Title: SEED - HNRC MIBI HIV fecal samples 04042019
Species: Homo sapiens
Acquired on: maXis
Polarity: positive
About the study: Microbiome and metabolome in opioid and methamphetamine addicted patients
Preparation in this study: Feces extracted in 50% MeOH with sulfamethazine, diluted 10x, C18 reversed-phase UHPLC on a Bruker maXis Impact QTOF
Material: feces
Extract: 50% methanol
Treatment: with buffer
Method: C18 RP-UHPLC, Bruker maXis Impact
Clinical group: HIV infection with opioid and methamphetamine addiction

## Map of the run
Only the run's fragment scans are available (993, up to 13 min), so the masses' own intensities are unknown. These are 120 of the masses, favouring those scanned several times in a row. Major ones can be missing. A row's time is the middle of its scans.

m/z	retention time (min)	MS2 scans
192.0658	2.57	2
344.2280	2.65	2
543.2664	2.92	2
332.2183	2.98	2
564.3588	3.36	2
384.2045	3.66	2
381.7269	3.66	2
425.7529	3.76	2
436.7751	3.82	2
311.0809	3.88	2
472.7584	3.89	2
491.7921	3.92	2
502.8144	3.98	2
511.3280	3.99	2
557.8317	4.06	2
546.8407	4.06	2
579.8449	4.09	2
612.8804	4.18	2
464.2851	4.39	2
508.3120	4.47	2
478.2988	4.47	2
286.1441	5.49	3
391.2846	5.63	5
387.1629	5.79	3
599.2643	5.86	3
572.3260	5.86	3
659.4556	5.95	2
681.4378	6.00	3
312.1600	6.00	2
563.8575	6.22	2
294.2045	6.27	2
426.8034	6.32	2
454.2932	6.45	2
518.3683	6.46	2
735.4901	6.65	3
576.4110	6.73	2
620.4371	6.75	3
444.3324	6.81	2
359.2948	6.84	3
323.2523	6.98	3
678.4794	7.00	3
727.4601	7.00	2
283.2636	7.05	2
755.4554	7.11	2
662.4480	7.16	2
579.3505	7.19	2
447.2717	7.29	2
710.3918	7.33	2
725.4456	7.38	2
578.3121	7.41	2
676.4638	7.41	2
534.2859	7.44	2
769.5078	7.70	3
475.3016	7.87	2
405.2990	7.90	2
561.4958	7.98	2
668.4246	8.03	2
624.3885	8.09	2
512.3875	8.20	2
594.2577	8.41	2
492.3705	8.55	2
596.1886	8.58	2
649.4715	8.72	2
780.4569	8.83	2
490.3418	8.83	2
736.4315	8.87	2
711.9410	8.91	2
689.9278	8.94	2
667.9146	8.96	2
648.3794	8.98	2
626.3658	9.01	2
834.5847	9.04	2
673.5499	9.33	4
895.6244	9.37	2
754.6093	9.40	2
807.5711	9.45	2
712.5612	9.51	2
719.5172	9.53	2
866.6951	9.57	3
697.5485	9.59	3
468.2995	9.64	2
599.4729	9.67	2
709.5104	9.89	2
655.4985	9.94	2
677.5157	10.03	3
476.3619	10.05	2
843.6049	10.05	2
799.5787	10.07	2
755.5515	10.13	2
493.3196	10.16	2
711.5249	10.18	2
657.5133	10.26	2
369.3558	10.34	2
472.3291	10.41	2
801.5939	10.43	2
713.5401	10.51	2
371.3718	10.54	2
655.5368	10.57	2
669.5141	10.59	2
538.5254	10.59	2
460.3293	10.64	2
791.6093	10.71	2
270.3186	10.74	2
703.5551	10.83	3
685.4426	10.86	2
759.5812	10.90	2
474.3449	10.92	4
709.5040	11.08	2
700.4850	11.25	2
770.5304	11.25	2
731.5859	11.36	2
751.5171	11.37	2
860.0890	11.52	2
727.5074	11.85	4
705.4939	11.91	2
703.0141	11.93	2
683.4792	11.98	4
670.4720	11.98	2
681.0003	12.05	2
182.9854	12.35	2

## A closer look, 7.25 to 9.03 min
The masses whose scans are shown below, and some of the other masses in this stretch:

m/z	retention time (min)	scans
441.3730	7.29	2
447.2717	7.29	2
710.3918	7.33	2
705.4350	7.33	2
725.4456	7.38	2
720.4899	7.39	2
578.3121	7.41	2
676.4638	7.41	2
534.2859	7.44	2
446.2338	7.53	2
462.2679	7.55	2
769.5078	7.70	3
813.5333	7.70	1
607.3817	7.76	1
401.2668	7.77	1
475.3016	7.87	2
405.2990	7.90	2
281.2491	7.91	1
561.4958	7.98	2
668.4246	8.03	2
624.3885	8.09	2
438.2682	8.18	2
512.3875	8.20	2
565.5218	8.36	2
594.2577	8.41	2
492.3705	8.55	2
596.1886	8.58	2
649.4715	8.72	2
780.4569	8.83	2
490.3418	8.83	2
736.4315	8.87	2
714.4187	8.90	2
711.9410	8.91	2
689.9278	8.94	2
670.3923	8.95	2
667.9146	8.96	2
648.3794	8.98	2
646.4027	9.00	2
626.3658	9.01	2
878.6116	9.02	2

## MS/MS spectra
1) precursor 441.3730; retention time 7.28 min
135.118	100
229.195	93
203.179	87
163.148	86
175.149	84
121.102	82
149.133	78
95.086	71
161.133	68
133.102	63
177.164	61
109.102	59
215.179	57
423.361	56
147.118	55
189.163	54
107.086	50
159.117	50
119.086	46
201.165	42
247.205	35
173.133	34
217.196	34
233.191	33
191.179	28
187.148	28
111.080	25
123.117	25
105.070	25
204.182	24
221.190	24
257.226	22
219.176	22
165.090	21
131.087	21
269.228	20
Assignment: Ion formula C30H49O2+; adduct and structure open. (p = 1.00). Class: Prenol lipids.
Peak assignments: m/z 269.228 C20H29+; m/z 257.226 C19H29+; m/z 233.191 C16H25O+; m/z 229.195 C17H25+; m/z 221.190 C15H25O+; m/z 219.176 C15H23O+; m/z 217.196 C16H25+; m/z 203.179 C15H23+; m/z 201.165 C15H21+; m/z 191.179 C14H23+; m/z 189.163 C14H21+; m/z 187.148 C14H19+; m/z 177.164 C13H21+; m/z 175.149 C13H19+; m/z 173.133 C13H17+; m/z 163.148 C12H19+; m/z 161.133 C12H17+; m/z 159.117 C12H15+; m/z 149.133 C11H17+; m/z 147.118 C11H15+; m/z 135.118 C10H15+; m/z 133.102 C10H13+; m/z 131.087 C10H11+; m/z 123.117 C9H15+; m/z 121.102 C9H13+; m/z 119.086 C9H11+; m/z 111.080 C7H11O+; m/z 109.102 C8H13+; m/z 107.086 C8H11+; m/z 105.070 C8H9+; m/z 95.086 C7H11+

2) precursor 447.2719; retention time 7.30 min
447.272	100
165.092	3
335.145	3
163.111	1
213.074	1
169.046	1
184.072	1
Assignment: Ion formula probably C24H40NaO6+. This scan alone may not settle the call.

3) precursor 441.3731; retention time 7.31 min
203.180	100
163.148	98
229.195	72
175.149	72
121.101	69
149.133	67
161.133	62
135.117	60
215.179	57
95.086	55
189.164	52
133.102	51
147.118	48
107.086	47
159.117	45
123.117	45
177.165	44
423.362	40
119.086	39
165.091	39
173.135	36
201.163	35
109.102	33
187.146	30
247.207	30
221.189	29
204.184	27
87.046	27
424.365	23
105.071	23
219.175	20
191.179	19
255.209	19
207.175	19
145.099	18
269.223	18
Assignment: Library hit: Soyaspongenol C; C30H48O2; [M+H]+; CC1(C)C=CC2(C)CCC3(C)C(=CCC4C5(C)CCC(O)C(C)(CO)C5CCC43C)C2C1.
Peak assignments: m/z 423.362 C30H47O+; m/z 247.207 C17H27O+; m/z 219.175 C15H23O+; m/z 215.179 C16H23+; m/z 203.180 C15H23+; m/z 191.179 C14H23+; m/z 189.164 C14H21+; m/z 177.165 C13H21+; m/z 175.149 C13H19+; m/z 163.148 C12H19+; m/z 161.133 C12H17+; m/z 159.117 C12H15+; m/z 149.133 C11H17+; m/z 147.118 C11H15+; m/z 135.117 C10H15+; m/z 133.102 C10H13+; m/z 123.117 C9H15+; m/z 121.101 C9H13+; m/z 119.086 C9H11+; m/z 109.102 C8H13+; m/z 107.086 C8H11+; m/z 105.071 C8H9+; m/z 95.086 C7H11+

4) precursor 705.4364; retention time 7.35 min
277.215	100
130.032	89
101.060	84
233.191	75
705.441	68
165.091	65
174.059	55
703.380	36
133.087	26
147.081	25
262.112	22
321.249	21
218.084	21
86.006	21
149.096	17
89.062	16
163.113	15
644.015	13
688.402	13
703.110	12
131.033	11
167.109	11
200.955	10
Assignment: Fragments with one fitting formula: 163.113 C11H15O+, 101.060 C5H9O2+.

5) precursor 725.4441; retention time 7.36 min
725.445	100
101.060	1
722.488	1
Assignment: Likely formula C37H66O12 ([M+Na]+, ion C37H66NaO12+). This ion alone may not settle the call. (p = 0.92).
Peak assignments: m/z 725.445 precursor; m/z 101.060 C5H9O2+

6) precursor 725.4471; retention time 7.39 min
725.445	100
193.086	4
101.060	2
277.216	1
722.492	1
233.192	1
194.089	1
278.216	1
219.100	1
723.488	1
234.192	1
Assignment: Likely formula C37H66O12 ([M+Na]+, ion C37H66NaO12+). This ion alone may not settle the call. (p = 0.90).
Peak assignments: m/z 725.445 precursor; m/z 277.216 C16H30NaO2+; m/z 233.192 C16H25O+; m/z 219.100 C11H16NaO3+; m/z 193.086 C11H13O3+; m/z 101.060 C5H9O2+

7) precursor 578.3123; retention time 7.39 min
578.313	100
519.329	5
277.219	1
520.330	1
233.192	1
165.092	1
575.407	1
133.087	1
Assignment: Ion formula probably C29H49NNaO7S+. This ion alone may not settle the call. (p = 0.70).
Peak assignments: m/z 578.313 precursor; m/z 519.329 C28H48NaO7+; m/z 165.092 C10H13O2+

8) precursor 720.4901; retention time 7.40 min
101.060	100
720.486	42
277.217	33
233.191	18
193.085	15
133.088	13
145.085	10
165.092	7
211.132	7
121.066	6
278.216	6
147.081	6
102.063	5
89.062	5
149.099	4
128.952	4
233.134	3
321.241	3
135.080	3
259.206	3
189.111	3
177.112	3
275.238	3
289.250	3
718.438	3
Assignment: Appears at about the same time as scan 5, and together they fit one molecule, C37H66O12, as [M+Na]+ there and [M+NH4]+ here. The ion is then C37H70NO12+.
Structure candidates for C37H66O12 [M+NH4]+, most likely first: CCCCCCCCc1ccc(OCCOCCOCCOCCOCCOCCOCCOCCOCCOCCOC(=O)CC)cc1 (in silico), p=0.16; CCC(=O)OCCOCCOCCOCCOCCOCCOCCOCCOCCOCCOc1ccc(C(C)(C)CC(C)(C)C)cc1 (in silico), p=0.06; CCCCCCCCc1ccc(OCCOCCOCCOCCOCCOCCOCCOCCOCCOCCC(=O)OCC)cc1, p=0.05; other, p=0.73
Peak assignments: m/z 720.486 precursor; m/z 277.217 C18H29O2+; m/z 233.191 C16H25O+; m/z 165.092 C10H13O2+; m/z 147.081 C10H11O+; m/z 121.066 C8H9O+; m/z 101.060 C5H9O2+

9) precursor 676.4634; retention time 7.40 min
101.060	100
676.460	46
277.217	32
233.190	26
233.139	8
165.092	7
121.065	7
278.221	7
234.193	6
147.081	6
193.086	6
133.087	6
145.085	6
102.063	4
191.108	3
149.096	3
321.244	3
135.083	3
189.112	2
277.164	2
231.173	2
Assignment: Likely formula C35H62O11 ([M+NH4]+, ion C35H66NO11+). (p = 0.98). Class: Benzene and substituted derivatives.
Structure candidates for C35H62O11 [M+NH4]+, most likely first: CCC(=O)OCCOCCOCCOCCOCCOCCOCCOCCOCCOc1ccc(C(C)(C)CC(C)(C)C)cc1 (in silico), p=0.11; other, p=0.89
Peak assignments: m/z 676.460 precursor; m/z 277.217 C18H29O2+; m/z 233.190 C16H25O+; m/z 233.139 C11H21O5+; m/z 193.086 C11H13O3+; m/z 165.092 C10H13O2+; m/z 147.081 C10H11O+; m/z 133.087 C6H13O3+; m/z 121.065 C8H9O+; m/z 101.060 C5H9O2+

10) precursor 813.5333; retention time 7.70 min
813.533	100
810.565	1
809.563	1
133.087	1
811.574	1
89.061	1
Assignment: Ion formula C42H78NaO13+; adduct and structure open. This ion alone may not settle the call.

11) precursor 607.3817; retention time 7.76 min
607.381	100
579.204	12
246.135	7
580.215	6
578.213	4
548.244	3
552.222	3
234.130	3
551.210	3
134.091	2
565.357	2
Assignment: Ion formula probably C32H56NaO9+. This ion alone may not settle the call.

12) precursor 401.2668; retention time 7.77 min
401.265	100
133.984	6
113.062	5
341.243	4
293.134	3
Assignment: Ion formula probably C23H38NaO4+. This scan alone may not settle the call.

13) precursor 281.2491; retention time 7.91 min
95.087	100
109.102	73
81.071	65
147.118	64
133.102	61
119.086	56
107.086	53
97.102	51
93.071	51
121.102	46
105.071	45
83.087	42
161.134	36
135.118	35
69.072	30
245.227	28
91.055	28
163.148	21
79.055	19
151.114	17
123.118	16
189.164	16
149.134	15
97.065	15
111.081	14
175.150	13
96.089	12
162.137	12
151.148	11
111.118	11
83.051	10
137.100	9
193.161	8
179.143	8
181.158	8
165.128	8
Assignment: Ion formula probably C18H33O2+. This scan alone may not settle the call. (p = 0.60).
Peak assignments: m/z 245.227 C18H29+; m/z 165.128 C11H17O+; m/z 163.148 C12H19+; m/z 151.148 C11H19+; m/z 147.118 C11H15+; m/z 135.118 C10H15+; m/z 133.102 C10H13+; m/z 121.102 C9H13+; m/z 119.086 C9H11+; m/z 111.118 C8H15+; m/z 111.081 C7H11O+; m/z 109.102 C8H13+; m/z 107.086 C8H11+; m/z 105.071 C8H9+; m/z 97.102 C7H13+; m/z 97.065 C6H9O+; m/z 93.071 C7H9+; m/z 91.055 C7H7+; m/z 81.071 C6H9+; m/z 79.055 C6H7+

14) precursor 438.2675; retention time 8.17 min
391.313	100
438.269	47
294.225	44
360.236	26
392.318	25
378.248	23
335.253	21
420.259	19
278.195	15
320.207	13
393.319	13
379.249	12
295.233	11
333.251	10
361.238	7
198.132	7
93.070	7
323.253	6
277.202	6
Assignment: Losses from the precursor: C2H4O2 to 378.248. Fragments with one fitting formula: 93.070 C7H9+.

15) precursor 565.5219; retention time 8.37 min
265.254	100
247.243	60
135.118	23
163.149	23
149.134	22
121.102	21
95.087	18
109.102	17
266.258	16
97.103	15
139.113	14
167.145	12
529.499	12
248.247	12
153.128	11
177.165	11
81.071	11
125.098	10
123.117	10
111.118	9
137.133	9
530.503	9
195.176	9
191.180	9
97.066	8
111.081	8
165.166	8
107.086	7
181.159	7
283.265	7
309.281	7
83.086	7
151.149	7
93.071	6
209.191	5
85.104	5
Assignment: Ion formula C36H69O4+; adduct and structure open. (p = 1.00).
Peak assignments: m/z 529.499 C36H65O2+; m/z 283.265 C18H35O2+; m/z 265.254 C18H33O+; m/z 247.243 C18H31+; m/z 209.191 C14H25O+; m/z 195.176 C13H23O+; m/z 191.180 C14H23+; m/z 181.159 C12H21O+; m/z 177.165 C13H21+; m/z 163.149 C12H19+; m/z 153.128 C10H17O+; m/z 151.149 C11H19+; m/z 137.133 C10H17+; m/z 135.118 C10H15+; m/z 123.117 C9H15+; m/z 121.102 C9H13+; m/z 111.118 C8H15+; m/z 111.081 C7H11O+; m/z 109.102 C8H13+; m/z 107.086 C8H11+; m/z 83.086 C6H11+

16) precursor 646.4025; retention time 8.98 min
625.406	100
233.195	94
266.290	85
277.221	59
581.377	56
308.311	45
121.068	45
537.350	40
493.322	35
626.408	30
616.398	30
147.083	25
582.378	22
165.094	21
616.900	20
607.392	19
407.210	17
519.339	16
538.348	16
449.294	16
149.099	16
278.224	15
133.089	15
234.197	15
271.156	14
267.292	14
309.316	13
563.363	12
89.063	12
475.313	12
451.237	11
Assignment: Ion formula probably C29H60NO14+. This spectrum alone may not be enough to confirm it. Much of the strong signal is not assigned to this ion.

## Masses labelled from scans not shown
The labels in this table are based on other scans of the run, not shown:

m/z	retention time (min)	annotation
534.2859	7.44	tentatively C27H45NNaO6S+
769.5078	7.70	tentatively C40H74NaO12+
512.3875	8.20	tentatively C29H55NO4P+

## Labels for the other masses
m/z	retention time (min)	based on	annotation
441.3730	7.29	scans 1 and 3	putatively Soyaspongenol C, C30H48O2 [M+H]+
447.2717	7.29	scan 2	tentatively C24H40NaO6+
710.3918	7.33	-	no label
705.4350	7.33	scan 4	no label
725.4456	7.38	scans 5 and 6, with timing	probably [M+Na]+ of the molecule that gives 720.4899 (C37H66O12)
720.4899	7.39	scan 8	probably C37H66O12 [M+NH4]+
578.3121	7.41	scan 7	tentatively C29H49NNaO7S+
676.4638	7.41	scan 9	probably C35H62O11 [M+NH4]+
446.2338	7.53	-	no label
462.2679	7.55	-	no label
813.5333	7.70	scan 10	probably C42H78NaO13+
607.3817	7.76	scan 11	tentatively C32H56NaO9+
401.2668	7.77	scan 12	tentatively C23H38NaO4+
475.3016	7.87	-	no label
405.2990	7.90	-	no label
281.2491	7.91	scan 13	tentatively C18H33O2+
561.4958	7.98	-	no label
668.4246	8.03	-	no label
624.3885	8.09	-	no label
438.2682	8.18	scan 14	no label
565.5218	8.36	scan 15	C36H69O4+
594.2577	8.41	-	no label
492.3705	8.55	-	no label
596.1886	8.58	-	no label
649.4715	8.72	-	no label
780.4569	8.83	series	likely an ethoxylated polymer, in a series 44.026 Da apart in neutral mass
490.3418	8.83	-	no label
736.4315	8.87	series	likely an ethoxylated polymer, in a series 44.026 Da apart in neutral mass
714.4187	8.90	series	likely an ethoxylated polymer, in a series 44.026 Da apart in neutral mass
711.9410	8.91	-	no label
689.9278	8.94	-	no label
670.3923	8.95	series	likely an ethoxylated polymer, in a series 44.026 Da apart in neutral mass
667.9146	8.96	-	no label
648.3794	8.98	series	likely an ethoxylated polymer, in a series 44.026 Da apart in neutral mass
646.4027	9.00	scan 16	tentatively C29H60NO14+ (the spectrum may be mixed)
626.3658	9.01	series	likely an ethoxylated polymer, in a series 44.026 Da apart in neutral mass
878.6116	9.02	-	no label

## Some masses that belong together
- At 7.39 min, 2 masses probably come from one molecule, C37H66O12: 720.4899 [M+NH4]+ and 725.4456 [M+Na]+.